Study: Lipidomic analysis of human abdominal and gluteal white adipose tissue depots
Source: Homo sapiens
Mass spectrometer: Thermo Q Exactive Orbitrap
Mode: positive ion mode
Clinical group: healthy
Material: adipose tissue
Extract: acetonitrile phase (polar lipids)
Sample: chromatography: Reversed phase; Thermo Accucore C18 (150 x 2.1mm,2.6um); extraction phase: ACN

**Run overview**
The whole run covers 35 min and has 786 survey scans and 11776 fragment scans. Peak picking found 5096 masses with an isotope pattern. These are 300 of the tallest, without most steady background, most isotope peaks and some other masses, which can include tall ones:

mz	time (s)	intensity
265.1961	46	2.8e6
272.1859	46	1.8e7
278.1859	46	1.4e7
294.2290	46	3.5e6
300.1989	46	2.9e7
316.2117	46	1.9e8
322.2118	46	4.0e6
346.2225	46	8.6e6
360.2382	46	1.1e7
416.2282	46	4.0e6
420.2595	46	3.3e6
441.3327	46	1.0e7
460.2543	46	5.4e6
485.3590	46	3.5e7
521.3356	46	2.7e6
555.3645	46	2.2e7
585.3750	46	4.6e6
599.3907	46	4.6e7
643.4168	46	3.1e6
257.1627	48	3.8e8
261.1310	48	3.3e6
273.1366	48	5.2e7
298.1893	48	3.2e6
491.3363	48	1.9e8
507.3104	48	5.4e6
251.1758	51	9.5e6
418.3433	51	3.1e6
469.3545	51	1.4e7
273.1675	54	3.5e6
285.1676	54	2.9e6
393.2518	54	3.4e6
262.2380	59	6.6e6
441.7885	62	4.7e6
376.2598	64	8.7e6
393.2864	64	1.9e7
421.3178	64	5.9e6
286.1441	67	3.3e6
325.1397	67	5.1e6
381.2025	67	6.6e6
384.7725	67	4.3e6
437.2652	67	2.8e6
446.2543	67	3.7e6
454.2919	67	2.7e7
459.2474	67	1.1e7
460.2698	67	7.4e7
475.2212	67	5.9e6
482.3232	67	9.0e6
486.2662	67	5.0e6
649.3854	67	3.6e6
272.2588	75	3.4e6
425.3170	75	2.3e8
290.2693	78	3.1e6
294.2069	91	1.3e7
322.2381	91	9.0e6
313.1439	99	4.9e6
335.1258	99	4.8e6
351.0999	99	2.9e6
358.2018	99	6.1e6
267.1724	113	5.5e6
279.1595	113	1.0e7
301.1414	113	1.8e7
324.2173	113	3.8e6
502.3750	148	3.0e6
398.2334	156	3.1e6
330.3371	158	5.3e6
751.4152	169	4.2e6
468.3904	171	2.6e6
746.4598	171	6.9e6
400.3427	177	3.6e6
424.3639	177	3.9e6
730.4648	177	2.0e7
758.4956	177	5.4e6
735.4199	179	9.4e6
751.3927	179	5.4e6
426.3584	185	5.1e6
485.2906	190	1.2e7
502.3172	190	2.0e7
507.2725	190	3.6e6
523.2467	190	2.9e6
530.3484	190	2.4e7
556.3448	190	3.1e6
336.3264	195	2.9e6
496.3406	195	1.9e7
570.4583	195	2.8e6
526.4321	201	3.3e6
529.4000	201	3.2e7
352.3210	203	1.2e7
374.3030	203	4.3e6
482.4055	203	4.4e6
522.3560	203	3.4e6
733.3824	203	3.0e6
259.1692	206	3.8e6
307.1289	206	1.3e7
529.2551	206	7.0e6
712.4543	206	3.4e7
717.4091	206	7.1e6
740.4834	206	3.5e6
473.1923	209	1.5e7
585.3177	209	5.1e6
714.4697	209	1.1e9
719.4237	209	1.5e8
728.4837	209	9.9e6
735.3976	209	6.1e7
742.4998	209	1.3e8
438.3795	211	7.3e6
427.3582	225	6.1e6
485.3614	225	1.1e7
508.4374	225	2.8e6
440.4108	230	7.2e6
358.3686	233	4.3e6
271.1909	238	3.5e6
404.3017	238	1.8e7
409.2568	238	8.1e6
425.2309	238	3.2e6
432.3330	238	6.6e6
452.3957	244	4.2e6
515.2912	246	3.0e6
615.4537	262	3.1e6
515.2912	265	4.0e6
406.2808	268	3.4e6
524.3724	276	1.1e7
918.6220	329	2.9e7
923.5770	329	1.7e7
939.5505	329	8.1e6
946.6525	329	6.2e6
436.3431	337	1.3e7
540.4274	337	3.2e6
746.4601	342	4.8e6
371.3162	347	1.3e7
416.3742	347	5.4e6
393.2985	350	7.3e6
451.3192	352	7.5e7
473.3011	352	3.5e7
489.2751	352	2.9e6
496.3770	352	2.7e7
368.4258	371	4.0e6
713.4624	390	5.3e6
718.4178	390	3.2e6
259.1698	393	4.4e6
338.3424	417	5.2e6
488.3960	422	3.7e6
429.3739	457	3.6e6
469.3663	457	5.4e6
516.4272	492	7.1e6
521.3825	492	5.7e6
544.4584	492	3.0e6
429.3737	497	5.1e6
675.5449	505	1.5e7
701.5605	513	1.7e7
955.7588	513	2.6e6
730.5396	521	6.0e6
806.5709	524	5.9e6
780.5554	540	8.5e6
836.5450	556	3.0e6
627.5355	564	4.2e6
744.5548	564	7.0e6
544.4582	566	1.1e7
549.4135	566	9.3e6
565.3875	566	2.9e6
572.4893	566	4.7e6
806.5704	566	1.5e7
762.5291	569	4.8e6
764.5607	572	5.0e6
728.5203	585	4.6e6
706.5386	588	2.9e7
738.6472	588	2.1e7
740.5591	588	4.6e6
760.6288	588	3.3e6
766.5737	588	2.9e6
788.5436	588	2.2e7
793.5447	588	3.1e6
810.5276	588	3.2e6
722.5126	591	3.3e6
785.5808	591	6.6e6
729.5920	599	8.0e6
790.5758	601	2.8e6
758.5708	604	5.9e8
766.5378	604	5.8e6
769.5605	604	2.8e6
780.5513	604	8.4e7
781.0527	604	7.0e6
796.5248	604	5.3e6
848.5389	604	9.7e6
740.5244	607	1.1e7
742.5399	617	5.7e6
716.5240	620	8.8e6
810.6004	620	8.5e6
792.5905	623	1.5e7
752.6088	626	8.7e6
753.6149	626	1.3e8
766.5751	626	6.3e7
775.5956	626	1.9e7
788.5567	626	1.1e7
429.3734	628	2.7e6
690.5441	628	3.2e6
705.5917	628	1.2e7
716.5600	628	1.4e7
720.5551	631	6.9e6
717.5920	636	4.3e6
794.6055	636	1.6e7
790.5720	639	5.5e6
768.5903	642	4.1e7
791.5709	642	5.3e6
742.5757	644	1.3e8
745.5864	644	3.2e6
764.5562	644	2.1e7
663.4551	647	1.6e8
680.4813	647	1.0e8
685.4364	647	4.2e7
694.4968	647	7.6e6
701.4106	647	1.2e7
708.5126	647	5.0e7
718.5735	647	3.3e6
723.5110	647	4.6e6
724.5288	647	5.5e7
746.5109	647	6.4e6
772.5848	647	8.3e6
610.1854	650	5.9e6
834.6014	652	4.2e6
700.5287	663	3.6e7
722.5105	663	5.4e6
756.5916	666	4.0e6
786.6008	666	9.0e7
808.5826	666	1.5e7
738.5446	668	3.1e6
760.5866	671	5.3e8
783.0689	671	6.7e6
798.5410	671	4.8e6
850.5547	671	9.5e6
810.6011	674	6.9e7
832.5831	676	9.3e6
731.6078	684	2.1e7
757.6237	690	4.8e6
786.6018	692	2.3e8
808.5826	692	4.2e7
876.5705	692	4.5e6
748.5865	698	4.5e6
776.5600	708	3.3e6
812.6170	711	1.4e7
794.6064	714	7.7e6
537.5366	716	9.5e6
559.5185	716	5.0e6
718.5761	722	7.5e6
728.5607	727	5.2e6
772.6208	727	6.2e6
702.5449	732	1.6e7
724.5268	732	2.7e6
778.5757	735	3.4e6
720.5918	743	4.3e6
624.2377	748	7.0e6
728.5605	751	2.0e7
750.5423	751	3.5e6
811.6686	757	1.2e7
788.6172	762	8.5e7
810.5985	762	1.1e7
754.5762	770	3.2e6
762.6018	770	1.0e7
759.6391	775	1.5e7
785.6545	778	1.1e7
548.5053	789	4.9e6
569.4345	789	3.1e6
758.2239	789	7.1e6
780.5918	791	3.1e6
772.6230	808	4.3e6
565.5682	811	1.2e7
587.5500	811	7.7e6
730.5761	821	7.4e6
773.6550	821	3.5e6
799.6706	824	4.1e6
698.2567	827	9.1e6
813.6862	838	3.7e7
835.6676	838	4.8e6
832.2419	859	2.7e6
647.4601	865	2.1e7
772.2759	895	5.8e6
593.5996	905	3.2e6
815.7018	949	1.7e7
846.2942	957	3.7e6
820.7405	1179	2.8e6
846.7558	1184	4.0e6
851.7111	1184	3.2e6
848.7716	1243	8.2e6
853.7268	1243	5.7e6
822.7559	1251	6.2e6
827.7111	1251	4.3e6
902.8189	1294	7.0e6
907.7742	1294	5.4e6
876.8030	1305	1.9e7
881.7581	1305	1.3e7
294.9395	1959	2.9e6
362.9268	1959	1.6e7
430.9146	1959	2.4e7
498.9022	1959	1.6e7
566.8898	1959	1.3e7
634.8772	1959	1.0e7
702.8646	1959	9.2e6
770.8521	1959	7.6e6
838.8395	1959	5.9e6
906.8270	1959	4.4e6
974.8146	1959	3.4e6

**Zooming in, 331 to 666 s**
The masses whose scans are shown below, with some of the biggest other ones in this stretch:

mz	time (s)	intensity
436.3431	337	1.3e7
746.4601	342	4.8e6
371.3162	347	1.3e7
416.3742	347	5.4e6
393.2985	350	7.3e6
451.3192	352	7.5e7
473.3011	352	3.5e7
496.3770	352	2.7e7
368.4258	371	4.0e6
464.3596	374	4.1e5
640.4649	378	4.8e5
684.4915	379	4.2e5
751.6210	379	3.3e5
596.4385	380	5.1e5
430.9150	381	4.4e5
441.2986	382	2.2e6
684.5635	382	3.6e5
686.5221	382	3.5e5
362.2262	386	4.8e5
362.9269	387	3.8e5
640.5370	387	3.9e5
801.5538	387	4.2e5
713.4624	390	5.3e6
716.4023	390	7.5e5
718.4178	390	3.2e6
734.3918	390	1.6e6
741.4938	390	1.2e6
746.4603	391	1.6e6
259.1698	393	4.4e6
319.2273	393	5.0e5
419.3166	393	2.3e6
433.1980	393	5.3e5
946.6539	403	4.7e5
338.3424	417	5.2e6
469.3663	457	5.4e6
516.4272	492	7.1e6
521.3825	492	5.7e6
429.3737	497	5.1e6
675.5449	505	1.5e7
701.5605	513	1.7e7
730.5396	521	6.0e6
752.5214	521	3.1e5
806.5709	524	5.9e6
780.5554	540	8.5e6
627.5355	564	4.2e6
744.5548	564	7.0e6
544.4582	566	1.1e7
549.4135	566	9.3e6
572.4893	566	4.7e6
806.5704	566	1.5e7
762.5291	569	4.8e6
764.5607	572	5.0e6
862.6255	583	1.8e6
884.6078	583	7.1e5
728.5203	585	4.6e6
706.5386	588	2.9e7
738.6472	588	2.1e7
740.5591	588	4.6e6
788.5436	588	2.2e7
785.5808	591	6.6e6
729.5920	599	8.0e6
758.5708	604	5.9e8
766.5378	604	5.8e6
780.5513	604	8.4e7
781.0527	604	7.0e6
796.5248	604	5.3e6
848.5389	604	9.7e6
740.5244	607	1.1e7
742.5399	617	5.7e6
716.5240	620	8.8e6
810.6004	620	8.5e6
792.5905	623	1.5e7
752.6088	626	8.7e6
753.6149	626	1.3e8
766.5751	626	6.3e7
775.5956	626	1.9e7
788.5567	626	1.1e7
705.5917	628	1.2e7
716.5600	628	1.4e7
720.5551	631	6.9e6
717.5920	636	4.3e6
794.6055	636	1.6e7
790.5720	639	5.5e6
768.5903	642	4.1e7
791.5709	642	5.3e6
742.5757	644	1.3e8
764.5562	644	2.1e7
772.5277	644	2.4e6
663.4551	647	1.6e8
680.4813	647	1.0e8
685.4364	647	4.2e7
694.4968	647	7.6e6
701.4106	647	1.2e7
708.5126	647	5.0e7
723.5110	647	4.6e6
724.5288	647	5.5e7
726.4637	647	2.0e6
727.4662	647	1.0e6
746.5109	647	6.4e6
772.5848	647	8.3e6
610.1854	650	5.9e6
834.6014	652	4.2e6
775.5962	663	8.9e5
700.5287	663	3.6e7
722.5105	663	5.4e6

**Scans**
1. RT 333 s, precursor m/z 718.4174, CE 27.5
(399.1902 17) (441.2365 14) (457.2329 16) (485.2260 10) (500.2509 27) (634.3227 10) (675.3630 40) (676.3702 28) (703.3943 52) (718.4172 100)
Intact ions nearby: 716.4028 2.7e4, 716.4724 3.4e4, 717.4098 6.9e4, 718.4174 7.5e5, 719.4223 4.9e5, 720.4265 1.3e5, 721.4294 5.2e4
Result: Neutral losses: C3H6 to 676.3702.

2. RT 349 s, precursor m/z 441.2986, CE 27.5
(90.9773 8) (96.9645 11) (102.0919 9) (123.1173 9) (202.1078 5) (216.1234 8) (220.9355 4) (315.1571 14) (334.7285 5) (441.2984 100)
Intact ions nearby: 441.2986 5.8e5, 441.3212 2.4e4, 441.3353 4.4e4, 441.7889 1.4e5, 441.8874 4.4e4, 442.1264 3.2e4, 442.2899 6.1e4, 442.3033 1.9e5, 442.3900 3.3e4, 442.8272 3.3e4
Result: Low-mass fragments fit 123.1173 C9H15+, 102.0919 C5H12NO+.

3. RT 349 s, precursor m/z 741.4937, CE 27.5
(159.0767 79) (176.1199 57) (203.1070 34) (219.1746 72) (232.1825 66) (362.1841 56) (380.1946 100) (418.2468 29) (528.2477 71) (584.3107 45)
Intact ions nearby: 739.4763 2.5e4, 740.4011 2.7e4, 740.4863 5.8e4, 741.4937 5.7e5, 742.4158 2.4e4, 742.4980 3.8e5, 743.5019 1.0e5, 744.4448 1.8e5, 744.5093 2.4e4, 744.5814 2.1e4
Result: Low-mass fragments fit 159.0767 C6H11N2O3+.

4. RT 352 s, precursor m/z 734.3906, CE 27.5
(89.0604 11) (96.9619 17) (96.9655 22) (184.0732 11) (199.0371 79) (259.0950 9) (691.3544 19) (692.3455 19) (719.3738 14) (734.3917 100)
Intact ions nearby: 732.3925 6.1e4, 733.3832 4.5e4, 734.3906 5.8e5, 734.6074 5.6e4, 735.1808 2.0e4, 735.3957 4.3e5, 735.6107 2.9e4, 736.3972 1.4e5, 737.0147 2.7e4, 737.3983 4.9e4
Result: Neutral losses: C3H6 to 692.3455. Low-mass fragments fit 89.0604 C4H9O2+.

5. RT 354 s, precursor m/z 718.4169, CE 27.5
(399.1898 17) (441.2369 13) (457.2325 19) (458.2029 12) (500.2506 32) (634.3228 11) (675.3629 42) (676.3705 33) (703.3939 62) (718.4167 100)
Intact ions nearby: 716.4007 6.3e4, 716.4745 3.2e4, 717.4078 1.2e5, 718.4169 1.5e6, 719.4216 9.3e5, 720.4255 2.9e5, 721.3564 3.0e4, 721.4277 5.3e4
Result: Ranked ion formulas (unconfirmed): C39H60NO11+, score 0.61. Under C39H60NO11+: fragments: 676.3705 C36H54NO11+, 634.3228 C33H48NO11+, 500.2506 C24H38NO10+, 458.2029 C21H32NO10+. Neutral losses: C3H6 to 676.3705.

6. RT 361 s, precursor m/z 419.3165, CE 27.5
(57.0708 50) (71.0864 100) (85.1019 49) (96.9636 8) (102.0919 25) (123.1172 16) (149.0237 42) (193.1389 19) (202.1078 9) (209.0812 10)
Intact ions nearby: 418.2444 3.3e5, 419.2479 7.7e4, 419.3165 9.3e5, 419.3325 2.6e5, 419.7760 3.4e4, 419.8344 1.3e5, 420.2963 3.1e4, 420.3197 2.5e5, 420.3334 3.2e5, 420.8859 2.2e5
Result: Low-mass fragments fit 123.1172 C9H15+, 102.0919 C5H12NO+, 85.1019 C6H13+.

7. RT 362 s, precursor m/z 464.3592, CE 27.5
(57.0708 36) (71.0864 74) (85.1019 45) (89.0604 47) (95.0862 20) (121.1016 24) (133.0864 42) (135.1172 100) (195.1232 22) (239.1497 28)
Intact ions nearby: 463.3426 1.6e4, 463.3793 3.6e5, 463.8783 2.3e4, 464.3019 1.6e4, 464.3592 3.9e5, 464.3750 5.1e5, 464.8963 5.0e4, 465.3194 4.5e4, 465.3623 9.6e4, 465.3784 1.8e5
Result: Tentative composition C24H50NO7+. The call may need more than this one scan. Estimated probability 0.81. The spectrum may be mixed.
Candidates for C24H46O7 [M+NH4]+, with the chance of each: Tetraethylene glycol di(2-ethylhexanoate), CCCCC(CC)C(=O)OCCOCCOCCOCCOC(=O)C(CC)CCCC, p=48%; 2-[2-[2-(2-octanoyloxyethoxy)ethoxy]ethoxy]ethyl octanoate, CCCCCCCC(=O)OCCOCCOCCOCCOC(=O)CCCCCCC, p=3%; other, p=49%
Peak assignments: 239.1497: C10H23O6+; 195.1232: C8H19O5+; 135.1172: C10H15+; 121.1016: C9H13+; 95.0862: C7H11+; 85.1019: C6H13+; 71.0864: C5H11+; 57.0708: C4H9+

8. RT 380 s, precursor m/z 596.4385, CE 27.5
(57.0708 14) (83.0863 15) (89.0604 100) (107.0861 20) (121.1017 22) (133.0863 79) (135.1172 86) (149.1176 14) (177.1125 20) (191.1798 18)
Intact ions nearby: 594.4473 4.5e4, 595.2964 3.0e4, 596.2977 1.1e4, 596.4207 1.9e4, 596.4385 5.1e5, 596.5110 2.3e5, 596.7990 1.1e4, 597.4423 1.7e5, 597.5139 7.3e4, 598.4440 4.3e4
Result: Tentative composition C30H62NO10+. Estimated probability 0.52.
Peak assignments: 191.1798: C14H23+; 177.1125: C8H17O4+; 149.1176: C7H17O3+; 135.1172: C10H15+; 133.0863: C6H13O3+; 121.1017: C9H13+; 107.0861: C8H11+; 89.0604: C4H9O2+; 83.0863: C6H11+; 57.0708: C4H9+

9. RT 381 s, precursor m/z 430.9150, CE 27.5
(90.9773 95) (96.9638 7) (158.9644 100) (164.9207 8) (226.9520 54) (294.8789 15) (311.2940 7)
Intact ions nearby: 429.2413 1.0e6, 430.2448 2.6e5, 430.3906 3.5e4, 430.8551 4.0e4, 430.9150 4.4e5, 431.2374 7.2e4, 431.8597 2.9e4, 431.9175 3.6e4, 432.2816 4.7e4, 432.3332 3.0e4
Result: Likely salt cluster ion. Estimated probability 0.84.

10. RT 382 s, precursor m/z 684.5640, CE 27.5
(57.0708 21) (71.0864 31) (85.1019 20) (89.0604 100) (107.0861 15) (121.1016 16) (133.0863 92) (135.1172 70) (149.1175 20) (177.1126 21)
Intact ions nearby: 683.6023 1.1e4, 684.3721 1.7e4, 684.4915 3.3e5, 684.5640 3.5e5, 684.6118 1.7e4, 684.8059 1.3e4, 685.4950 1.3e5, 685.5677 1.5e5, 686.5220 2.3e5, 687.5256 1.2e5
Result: Tentatively CCCCCCCCCCCCCCCCCCOCCOCCOCCOCCOCCOCCOCCOCCOCCO or a related isomer (C36H74O10, [M+NH4]+). Estimated probability 0.52. Class: Organooxygen compounds. The spectrum may be mixed.
Candidates for C36H74O10 [M+NH4]+, with the chance of each: CCCCCCCCCCCCCCCCCCOCCOCCOCCOCCOCCOCCOCCOCCOCCO, p=35%; CCCCCCCCCCCCCCCCOCC(C)OCC(C)OCCOCCOCCOCCOCCOCCOCCO, p=14%; other, p=51%
Peak assignments: 149.1175: C7H17O3+; 135.1172: C10H15+; 121.1016: C9H13+; 107.0861: C8H11+; 85.1019: C6H13+; 71.0864: C5H11+; 57.0708: C4H9+

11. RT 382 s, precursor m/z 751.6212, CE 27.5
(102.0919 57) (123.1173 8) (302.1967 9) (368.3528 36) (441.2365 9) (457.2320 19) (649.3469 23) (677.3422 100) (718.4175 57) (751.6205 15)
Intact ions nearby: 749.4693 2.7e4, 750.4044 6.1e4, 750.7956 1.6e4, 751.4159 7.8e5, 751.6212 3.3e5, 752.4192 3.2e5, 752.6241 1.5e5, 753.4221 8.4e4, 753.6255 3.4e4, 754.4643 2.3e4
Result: Low-mass fragments fit 123.1173 C9H15+, 102.0919 C5H12NO+. The spectrum may be mixed.

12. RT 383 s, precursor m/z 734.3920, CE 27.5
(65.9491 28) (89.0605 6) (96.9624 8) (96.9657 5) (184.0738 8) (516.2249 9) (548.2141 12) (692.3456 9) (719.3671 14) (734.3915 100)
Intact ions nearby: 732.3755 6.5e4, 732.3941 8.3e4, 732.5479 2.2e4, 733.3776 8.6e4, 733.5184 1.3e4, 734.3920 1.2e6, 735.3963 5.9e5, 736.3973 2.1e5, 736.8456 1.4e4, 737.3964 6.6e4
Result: Neutral losses: C3H6 to 692.3456.

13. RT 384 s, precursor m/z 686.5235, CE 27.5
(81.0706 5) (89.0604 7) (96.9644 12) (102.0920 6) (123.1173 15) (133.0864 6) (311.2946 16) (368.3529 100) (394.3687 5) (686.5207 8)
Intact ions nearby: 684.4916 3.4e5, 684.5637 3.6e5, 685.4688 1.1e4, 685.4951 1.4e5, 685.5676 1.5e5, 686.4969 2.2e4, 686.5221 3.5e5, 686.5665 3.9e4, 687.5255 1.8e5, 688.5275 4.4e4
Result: Low-mass fragments fit 133.0864 C6H13O3+, 123.1173 C9H15+, 102.0920 C5H12NO+, 89.0604 C4H9O2+, 81.0706 C6H9+.

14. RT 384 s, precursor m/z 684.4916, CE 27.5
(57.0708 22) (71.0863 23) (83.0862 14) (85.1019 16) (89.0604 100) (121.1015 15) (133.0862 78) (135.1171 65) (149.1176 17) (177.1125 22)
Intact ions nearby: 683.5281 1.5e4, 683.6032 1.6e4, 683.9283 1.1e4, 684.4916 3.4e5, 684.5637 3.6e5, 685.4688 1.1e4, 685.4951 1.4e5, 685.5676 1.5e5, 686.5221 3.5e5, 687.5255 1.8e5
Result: Tentative composition C34H70NO12+. Estimated probability 0.70. The spectrum may be mixed.
Candidates for C34H66O12 [M+NH4]+, with the chance of each: CC(C)CC(C)(C#CC(C)(CC(C)C)OCCOCCOCCOCCOCCO)OCCOCCOCCOCCOCCO, p=35%; other, p=65%
Peak assignments: 177.1125: C8H17O4+; 149.1176: C7H17O3+; 135.1171: C10H15+; 133.0862: C6H13O3+; 121.1015: C9H13+; 89.0604: C4H9O2+; 85.1019: C6H13+; 83.0862: C6H11+; 71.0863: C5H11+; 57.0708: C4H9+

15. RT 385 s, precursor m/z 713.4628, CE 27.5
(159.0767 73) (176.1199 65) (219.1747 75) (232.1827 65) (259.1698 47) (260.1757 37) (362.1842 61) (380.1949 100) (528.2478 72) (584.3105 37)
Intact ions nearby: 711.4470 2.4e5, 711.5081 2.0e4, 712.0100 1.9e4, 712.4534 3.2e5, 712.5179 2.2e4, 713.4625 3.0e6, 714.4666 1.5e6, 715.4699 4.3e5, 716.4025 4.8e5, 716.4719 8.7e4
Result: Low-mass fragments fit 159.0767 C6H11N2O3+.

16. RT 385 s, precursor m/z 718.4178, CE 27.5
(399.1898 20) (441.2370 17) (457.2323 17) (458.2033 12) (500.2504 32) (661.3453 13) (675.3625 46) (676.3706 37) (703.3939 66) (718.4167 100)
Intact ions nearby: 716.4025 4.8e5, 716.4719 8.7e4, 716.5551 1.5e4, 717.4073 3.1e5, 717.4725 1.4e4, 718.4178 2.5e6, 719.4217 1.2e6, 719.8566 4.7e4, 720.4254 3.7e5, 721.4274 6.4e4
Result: Ranked ion formulas (unconfirmed): C39H60NO11+, score 0.66. Under C39H60NO11+: assigned product ions: 676.3706 C36H54NO11+, 500.2504 C24H38NO10+, 458.2033 C21H32NO10+. Neutral losses: C3H6 to 676.3706.

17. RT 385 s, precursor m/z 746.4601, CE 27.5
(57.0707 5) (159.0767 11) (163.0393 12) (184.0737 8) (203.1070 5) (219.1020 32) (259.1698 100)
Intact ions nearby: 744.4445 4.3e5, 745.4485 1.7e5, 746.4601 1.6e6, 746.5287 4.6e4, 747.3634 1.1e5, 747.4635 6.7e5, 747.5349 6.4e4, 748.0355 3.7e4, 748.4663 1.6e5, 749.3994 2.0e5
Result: Ranked ion formulas (unconfirmed): C40H64N3O10+, score 0.27. Low-mass fragments fit 159.0767 C6H11N2O3+.

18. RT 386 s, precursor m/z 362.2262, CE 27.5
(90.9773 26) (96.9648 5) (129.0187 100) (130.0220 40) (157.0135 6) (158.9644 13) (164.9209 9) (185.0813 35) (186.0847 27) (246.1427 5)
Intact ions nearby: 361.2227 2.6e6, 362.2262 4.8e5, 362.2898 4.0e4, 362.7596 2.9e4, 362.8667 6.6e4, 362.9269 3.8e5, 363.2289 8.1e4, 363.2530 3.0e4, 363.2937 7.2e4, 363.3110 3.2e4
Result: Likely Tributyl citrate, CCCCOC(=O)CC(O)(CC(=O)OCCCC)C(=O)OCCCC (C18H32O7, [M+H]+). Estimated probability 0.77. Class: Carboxylic acids and derivatives. The selected precursor is its M+1 isotope peak.

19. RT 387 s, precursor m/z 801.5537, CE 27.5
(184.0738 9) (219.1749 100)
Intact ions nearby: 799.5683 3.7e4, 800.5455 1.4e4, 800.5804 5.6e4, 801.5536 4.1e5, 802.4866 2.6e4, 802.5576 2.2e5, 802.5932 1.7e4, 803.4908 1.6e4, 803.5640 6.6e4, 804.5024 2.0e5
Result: Likely Irganox 3114, CC(C)(C)c1cc(Cn2c(=O)n(Cc3cc(C(C)(C)C)c(O)c(C(C)(C)C)c3)c(=O)n(Cc3cc(C(C)(C)C)c(O)c(C(C)(C)C)c3)c2=O)cc(C(C)(C)C)c1O (C48H69N3O6, [M+NH4]+). This scan alone may not settle the call. Estimated probability 0.72.
Candidates for C48H69N3O6 [M+NH4]+, with the chance of each: Irganox 3114, CC(C)(C)c1cc(Cn2c(=O)n(Cc3cc(C(C)(C)C)c(O)c(C(C)(C)C)c3)c(=O)n(Cc3cc(C(C)(C)C)c(O)c(C(C)(C)C)c3)c2=O)cc(C(C)(C)C)c1O, p=72%; other, p=28%
Peak assignments: 219.1749: C15H23O+

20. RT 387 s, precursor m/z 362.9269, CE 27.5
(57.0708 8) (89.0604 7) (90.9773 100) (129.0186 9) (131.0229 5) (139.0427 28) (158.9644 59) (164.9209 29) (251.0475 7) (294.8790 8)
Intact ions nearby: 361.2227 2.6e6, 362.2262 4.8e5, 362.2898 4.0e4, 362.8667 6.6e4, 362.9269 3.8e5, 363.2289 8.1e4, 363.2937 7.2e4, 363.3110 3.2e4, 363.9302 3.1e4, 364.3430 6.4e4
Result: Likely salt cluster ion. Estimated probability 0.94.

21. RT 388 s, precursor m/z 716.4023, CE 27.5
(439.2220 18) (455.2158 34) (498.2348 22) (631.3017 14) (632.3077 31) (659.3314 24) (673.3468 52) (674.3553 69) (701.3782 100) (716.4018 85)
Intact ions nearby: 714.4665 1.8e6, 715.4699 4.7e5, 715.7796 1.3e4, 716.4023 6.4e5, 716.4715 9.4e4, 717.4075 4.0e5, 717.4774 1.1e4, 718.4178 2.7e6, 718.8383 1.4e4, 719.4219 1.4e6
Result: Neutral losses: C3H6 to 674.3553.

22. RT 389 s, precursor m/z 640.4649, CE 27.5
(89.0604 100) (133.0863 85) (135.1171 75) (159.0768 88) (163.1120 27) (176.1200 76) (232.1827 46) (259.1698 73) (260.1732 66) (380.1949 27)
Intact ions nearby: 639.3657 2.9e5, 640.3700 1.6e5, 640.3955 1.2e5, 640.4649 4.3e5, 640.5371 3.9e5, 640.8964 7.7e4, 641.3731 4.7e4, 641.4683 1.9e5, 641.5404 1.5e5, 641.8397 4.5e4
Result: Tentative composition C32H66NO11+. The call may need more than this one scan. Estimated probability 0.79. The spectrum may be mixed.
Peak assignments: 259.1698: C17H23O2+; 232.1827: C16H24O+•; 176.1200: C12H16O+•; 163.1120: C11H15O+; 135.1171: C10H15+; 133.0863: C6H13O3+; 89.0604: C4H9O2+

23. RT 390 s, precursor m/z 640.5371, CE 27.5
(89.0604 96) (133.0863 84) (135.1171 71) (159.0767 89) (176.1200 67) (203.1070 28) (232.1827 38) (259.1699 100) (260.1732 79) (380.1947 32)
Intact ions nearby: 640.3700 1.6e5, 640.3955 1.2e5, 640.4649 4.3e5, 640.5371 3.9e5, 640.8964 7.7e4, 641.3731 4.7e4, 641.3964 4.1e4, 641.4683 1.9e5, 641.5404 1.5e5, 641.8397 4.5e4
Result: Tentative composition C34H74NO9+. This scan alone may not settle the call. Estimated probability 0.78. The spectrum may be mixed.
Peak assignments: 259.1699: C17H23O2+; 232.1827: C16H24O+•; 203.1070: C13H15O2+; 176.1200: C12H16O+•; 135.1171: C10H15+

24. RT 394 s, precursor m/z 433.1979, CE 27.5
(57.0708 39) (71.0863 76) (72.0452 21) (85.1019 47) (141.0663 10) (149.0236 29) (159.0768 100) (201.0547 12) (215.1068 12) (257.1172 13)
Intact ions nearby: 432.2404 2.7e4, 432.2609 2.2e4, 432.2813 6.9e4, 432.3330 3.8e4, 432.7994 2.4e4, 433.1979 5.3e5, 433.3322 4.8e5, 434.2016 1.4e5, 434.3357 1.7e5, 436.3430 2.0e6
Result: Low-mass fragments fit 159.0768 C6H11N2O3+, 141.0663 C6H9N2O2+, 85.1019 C6H13+. The spectrum may be mixed.

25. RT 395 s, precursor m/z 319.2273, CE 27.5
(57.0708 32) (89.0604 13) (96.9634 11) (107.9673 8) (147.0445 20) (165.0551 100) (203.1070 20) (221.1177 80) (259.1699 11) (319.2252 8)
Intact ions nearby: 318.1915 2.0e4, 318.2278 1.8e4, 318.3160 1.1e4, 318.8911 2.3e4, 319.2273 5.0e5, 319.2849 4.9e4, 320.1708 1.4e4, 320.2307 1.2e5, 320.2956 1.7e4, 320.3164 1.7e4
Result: Tentatively CC(C)OC(=O)C=Cc1cc(C(C)(C)C)c(O)c(C(C)(C)C)c1 or a related isomer (C20H30O3, [M+H]+). Estimated probability 0.50. Class: Cinnamic acids and derivatives.
Candidates for C20H30O3 [M+H]+, with the chance of each: CC(C)OC(=O)C=Cc1cc(C(C)(C)C)c(O)c(C(C)(C)C)c1, p=41%; propyl 3-(3,5-ditert-butyl-4-hydroxyphenyl)prop-2-enoate, CCCOC(=O)C=Cc1cc(C(C)(C)C)c(O)c(C(C)(C)C)c1, p=17%; other, p=42%
Peak assignments: 319.2252: precursor; 259.1699: C17H23O2+; 221.1177: C13H17O3+; 203.1070: C13H15O2+; 165.0551: C9H9O3+; 147.0445: C9H7O2+; 57.0708: C4H9+

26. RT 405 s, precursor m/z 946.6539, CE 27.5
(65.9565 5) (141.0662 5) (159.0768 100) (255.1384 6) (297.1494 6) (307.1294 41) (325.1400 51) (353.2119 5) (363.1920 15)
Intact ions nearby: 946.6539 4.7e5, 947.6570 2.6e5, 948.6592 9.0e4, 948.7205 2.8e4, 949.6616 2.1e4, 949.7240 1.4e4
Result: Low-mass fragments fit 159.0768 C6H11N2O3+, 141.0662 C6H9N2O2+.

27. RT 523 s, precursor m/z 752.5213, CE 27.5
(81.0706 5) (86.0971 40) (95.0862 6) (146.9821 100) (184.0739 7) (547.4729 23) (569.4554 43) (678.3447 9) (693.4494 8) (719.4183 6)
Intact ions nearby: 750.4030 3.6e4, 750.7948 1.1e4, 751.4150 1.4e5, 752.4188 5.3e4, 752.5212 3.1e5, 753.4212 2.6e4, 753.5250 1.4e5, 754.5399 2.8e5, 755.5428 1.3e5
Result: Composition C40H76NNaO8P+; not identified further. Estimated probability 0.93. Class: Glycerophospholipids.
Peak assignments: 693.4494: C37H67NaO8P+; 146.9821: C2H5NaO4P+; 95.0862: C7H11+; 86.0971: C5H12N+; 81.0706: C6H9+

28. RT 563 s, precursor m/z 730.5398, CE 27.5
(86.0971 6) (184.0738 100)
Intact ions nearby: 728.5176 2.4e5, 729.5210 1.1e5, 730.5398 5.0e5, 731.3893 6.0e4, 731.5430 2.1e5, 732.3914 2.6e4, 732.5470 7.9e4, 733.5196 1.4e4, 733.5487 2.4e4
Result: PC 32:2, C40H76NO8P, [M+H]+; phosphatidylcholine by its class-specific fragments. Only the total of carbons and double bonds is known.
Peak assignments: 184.0738: C5H15NO4P+; 86.0971: C5H12N+

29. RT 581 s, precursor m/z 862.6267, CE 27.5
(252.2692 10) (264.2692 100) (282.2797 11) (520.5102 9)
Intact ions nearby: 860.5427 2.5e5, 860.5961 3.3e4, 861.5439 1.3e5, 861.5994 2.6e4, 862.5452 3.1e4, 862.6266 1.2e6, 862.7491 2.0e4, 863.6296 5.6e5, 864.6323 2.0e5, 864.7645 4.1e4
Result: Hex2Cer 18:1;O2/16:0, C46H87NO13, [M+H]+ (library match).
Peak assignments: 520.5102: C34H66NO2+; 282.2797: C18H36NO+; 264.2692: C18H34N+; 252.2692: C17H34N+

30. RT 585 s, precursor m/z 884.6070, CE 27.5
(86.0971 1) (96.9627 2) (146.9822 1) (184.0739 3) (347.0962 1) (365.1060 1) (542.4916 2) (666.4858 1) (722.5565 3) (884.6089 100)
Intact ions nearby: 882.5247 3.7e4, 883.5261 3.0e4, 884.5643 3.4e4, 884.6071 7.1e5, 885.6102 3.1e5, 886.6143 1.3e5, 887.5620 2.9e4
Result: Appears at about the same time as scan 29, and together they fit one molecule, C46H87NO13, as [M+H]+ there and [M+Na]+ here. Without that clue: Neutral losses: C6H10O5 to 722.5565. Low-mass fragments fit 86.0971 C5H12N+.

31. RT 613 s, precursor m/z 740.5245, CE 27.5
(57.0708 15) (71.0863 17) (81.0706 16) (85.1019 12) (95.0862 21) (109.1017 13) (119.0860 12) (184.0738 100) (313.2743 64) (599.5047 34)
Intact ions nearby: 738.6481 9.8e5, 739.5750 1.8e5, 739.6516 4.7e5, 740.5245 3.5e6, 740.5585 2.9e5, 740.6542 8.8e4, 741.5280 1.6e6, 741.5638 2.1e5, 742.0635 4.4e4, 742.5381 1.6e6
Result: Composition C41H75NO8P+; not identified further. Estimated probability 1.00. Class: Glycerophospholipids.
Peak assignments: 599.5047: C39H67O4+; 313.2743: C19H37O3+; 184.0738: C5H15NO4P+; 119.0860: C9H11+; 109.1017: C8H13+; 95.0862: C7H11+; 85.1019: C6H13+; 81.0706: C6H9+; 71.0863: C5H11+; 57.0708: C4H9+

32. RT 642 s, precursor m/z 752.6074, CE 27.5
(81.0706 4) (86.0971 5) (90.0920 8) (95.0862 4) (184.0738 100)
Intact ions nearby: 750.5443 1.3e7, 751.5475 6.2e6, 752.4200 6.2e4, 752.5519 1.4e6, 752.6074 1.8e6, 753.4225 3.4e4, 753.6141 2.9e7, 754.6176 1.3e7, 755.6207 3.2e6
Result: Low-mass fragments fit 90.0920 C4H12NO+, 86.0971 C5H12N+.

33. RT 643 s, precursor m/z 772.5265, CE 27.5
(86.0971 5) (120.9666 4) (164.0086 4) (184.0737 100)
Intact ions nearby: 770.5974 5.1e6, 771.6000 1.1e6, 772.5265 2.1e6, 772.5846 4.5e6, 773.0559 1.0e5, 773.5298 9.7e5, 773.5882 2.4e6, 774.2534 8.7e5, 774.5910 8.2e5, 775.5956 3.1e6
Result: Tentative composition C43H76NNaO7P+. Estimated probability 0.74. Class: Glycerophospholipids. This scan alone may not settle the call. The spectrum may be mixed.
Peak assignments: 164.0086: C2H8NNaO4P+; 86.0971: C5H12N+

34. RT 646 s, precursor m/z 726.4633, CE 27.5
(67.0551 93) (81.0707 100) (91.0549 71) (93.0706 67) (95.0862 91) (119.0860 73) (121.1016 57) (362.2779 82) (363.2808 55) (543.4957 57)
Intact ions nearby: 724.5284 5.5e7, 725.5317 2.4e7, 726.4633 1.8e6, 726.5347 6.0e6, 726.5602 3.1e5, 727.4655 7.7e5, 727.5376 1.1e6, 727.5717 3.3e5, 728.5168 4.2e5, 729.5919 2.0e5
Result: Low-mass fragments fit 121.1016 C9H13+, 119.0860 C9H11+, 95.0862 C7H11+, 93.0706 C7H9+, 91.0549 C7H7+. Commonly read as 91.0549 (benzyl or tropylium), though other structures fit. The spectrum may be mixed.

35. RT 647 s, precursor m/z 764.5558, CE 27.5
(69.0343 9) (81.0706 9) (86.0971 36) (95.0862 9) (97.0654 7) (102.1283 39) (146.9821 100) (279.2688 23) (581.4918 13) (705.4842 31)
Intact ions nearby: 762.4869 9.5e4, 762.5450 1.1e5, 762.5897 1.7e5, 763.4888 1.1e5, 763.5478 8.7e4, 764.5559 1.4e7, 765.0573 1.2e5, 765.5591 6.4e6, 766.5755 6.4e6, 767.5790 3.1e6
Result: C42H80NNaO7P+; most likely C42H80NO7P as [M+Na]+. No structure assigned. Estimated probability 0.93.
Peak assignments: 705.4842: C39H71NaO7P+; 279.2688: C19H35O+; 146.9821: C2H5NaO4P+; 102.1283: C6H16N+; 97.0654: C6H9O+; 95.0862: C7H11+; 86.0971: C5H12N+; 81.0706: C6H9+; 69.0343: C4H5O+

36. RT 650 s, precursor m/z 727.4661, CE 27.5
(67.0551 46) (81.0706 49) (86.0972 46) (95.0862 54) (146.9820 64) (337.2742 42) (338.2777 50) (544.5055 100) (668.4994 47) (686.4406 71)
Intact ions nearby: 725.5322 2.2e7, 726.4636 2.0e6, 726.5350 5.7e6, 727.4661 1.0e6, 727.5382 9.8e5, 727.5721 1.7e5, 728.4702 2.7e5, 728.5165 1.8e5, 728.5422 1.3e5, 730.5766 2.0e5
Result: Low-mass fragments fit 95.0862 C7H11+, 86.0972 C5H12N+. Commonly read as 86.0972 (leucine or isoleucine immonium), though other structures fit. The spectrum may be mixed.

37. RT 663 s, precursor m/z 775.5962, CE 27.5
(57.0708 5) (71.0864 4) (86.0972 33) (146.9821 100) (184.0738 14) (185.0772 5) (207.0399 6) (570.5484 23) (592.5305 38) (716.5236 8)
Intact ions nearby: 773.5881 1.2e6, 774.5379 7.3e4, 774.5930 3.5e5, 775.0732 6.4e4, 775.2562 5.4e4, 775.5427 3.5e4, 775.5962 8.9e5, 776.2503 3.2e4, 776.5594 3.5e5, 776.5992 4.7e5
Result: Composition C42H84N2O8P+; not identified further. Another ion of the same compound would help confirm this. Estimated probability 0.93.
Peak assignments: 716.5236: C39H75NO8P+; 592.5305: C37H70NO4+; 570.5484: C35H72NO4+; 207.0399: C9H7N2O4+; 184.0738: C5H15NO4P+; 86.0972: C5H12N+; 71.0864: C5H11+; 57.0708: C4H9+

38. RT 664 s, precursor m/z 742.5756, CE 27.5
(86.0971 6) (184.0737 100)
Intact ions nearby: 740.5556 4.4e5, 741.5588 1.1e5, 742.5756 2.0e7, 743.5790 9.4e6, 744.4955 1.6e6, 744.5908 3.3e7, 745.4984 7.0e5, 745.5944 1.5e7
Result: This mass peaks at the same time as that of scan 35, and the two masses fit one molecule, C42H80NO7P, as [M+Na]+ there and [M+H]+ here. Probably PC O-34:3, C42H80NO7P, as [M+H]+. Estimated probability 0.86.
Peak assignments: 184.0737: C5H15NO4P+; 86.0971: C5H12N+

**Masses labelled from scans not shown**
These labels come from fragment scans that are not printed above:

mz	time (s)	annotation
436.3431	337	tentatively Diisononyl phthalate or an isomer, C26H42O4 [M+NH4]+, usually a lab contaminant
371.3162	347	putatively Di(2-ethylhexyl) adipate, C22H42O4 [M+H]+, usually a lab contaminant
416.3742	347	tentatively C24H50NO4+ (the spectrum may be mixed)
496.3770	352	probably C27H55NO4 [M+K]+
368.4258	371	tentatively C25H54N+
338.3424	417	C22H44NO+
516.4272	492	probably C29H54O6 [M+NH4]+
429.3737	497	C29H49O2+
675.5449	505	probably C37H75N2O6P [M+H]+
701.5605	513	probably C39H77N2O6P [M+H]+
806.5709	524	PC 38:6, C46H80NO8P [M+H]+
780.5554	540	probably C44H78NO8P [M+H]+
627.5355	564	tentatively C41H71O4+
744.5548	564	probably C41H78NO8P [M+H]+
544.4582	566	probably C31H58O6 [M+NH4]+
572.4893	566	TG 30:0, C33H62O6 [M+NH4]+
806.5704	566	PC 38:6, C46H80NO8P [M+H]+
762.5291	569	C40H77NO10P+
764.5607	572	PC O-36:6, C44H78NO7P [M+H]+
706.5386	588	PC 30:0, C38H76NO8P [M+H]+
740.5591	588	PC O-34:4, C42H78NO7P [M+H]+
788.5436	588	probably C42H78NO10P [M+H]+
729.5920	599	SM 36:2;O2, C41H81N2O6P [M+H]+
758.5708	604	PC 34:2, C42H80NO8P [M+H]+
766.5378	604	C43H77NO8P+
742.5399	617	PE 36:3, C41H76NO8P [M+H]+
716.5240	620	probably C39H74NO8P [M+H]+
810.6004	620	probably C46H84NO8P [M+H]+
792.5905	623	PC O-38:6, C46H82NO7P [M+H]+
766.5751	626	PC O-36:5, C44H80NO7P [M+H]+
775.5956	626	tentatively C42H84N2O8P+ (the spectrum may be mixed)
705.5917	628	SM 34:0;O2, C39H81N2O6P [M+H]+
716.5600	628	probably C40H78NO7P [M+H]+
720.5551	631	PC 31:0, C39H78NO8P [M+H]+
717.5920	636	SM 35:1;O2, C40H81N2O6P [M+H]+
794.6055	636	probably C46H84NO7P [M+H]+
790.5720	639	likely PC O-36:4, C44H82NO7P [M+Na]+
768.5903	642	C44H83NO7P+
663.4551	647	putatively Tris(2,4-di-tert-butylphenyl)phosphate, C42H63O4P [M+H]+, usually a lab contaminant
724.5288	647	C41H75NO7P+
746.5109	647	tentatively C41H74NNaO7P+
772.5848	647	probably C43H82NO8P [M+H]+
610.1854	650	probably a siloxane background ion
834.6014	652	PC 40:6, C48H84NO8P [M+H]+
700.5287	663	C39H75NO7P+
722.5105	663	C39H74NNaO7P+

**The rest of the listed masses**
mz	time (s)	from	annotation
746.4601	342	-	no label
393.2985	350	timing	probably [M+Na]+ of the molecule that gives 371.3162 (putatively Di(2-ethylhexyl) adipate), usually a lab contaminant
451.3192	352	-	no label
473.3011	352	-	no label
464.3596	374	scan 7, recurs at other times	tentatively C24H50NO7+ (the spectrum may be mixed) (perhaps background, or a peak's tail)
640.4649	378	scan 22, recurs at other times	tentatively C32H66NO11+ (the spectrum may be mixed) (perhaps background, or a peak's tail)
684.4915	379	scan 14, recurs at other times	tentatively C34H70NO12+ (the spectrum may be mixed) (perhaps background, or a peak's tail)
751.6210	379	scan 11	no label
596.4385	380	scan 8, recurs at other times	tentatively C30H62NO10+ (perhaps background, or a peak's tail)
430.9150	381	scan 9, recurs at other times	probably a salt cluster ion (perhaps background, or a peak's tail)
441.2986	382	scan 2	no label
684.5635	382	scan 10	tentatively CCCCCCCCCCCCCCCCCCOCCOCCOCCOCCOCCOCCOCCOCCOCCO or an isomer, C36H74O10 [M+NH4]+ (the spectrum may be mixed), usually a lab contaminant
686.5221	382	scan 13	no label
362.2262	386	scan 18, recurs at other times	perhaps an isotope peak of C18H33O7+ (perhaps background, or a peak's tail)
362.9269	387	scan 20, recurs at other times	probably a salt cluster ion (perhaps background, or a peak's tail)
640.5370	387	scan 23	tentatively C34H74NO9+ (the spectrum may be mixed), in a PEG-type series, so probably a contaminant
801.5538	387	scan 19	likely Irganox 3114, C48H69N3O6 [M+NH4]+, usually a lab contaminant
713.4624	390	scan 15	no label
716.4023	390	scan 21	no label
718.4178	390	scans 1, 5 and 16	no label
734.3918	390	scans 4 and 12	no label
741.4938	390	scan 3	no label
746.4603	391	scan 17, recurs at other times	no label (perhaps background, or a peak's tail)
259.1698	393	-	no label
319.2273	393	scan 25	tentatively CC(C)OC(=O)C=Cc1cc(C(C)(C)C)c(O)c(C(C)(C)C)c1 or an isomer, C20H30O3 [M+H]+
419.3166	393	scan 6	no label
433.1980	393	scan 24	no label
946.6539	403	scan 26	no label
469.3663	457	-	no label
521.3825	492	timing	probably [M+Na]+ of the molecule that gives 516.4272 (C29H54O6)
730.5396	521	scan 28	PC 32:2, C40H76NO8P [M+H]+
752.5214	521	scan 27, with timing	probably [M+Na]+ of the molecule that gives 730.5396 (PC 32:2)
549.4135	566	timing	probably [M+Na]+ of the molecule that gives 544.4582 (C31H58O6)
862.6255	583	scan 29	putatively Hex2Cer 18:1;O2/16:0, C46H87NO13 [M+H]+
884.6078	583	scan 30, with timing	probably [M+Na]+ of the molecule that gives 862.6255 (putatively Hex2Cer 18:1;O2/16:0)
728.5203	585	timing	probably [M+Na]+ of the molecule that gives 706.5386 (PC 30:0)
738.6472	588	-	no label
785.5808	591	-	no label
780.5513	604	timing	probably [M+Na]+ of the molecule that gives 758.5708 (PC 34:2)
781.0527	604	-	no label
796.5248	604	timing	probably [M+K]+ of the molecule that gives 758.5708 (PC 34:2)
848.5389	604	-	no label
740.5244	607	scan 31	C41H75NO8P+
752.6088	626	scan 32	no label
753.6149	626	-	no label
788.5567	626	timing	probably [M+Na]+ of the molecule that gives 766.5751 (PC O-36:5)
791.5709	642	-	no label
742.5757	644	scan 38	likely PC O-34:3, C42H80NO7P [M+H]+
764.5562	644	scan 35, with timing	probably [M+Na]+ of the molecule that gives 742.5757 (likely PC O-34:3)
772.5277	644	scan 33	tentatively C43H76NNaO7P+ (the spectrum may be mixed)
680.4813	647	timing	probably [M+NH4]+ of the molecule that gives 663.4551 (putatively Tris(2,4-di-tert-butylphenyl)phosphate), usually a lab contaminant
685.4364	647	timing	probably [M+Na]+ of the molecule that gives 663.4551 (putatively Tris(2,4-di-tert-butylphenyl)phosphate), usually a lab contaminant
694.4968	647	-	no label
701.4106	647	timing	probably [M+K]+ of the molecule that gives 663.4551 (putatively Tris(2,4-di-tert-butylphenyl)phosphate), usually a lab contaminant
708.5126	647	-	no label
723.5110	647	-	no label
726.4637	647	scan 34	no label
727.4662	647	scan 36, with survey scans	probably an isotope peak of 726.4637
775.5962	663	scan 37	probably C42H84N2O8P+

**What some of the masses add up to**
- At 347 s, 2 masses probably come from one molecule, putatively Di(2-ethylhexyl) adipate (C22H42O4), usually a lab contaminant: 371.3162 [M+H]+ and 393.2985 [M+Na]+.
- At 492 s, 2 masses probably come from one molecule, C29H54O6: 516.4272 [M+NH4]+ and 521.3825 [M+Na]+.
- At 521 s, 2 masses probably come from one molecule, PC 32:2 (C40H76NO8P): 730.5396 [M+H]+ and 752.5214 [M+Na]+.
- At 566 s, 2 masses probably come from one molecule, C31H58O6: 544.4582 [M+NH4]+ and 549.4135 [M+Na]+.
- At 583 s, 2 masses probably come from one molecule, putatively Hex2Cer 18:1;O2/16:0 (C46H87NO13): 862.6255 [M+H]+ and 884.6078 [M+Na]+.
- At 588 s, 2 masses probably come from one molecule, PC 30:0 (C38H76NO8P): 706.5386 [M+H]+ and 728.5203 [M+Na]+.
- At 604 s, 3 masses probably come from one molecule, PC 34:2 (C42H80NO8P): 758.5708 [M+H]+, 780.5513 [M+Na]+ and 796.5248 [M+K]+.
- At 626 s, 2 masses probably come from one molecule, PC O-36:5 (C44H80NO7P): 766.5751 [M+H]+ and 788.5567 [M+Na]+.
- At 644 s, 2 masses probably come from one molecule, likely PC O-34:3 (C42H80NO7P): 742.5757 [M+H]+ and 764.5562 [M+Na]+.
- At 647 s, 4 masses probably come from one molecule, putatively Tris(2,4-di-tert-butylphenyl)phosphate (C42H63O4P), usually a lab contaminant: 663.4551 [M+H]+, 685.4364 [M+Na]+, 680.4813 [M+NH4]+ and 701.4106 [M+K]+.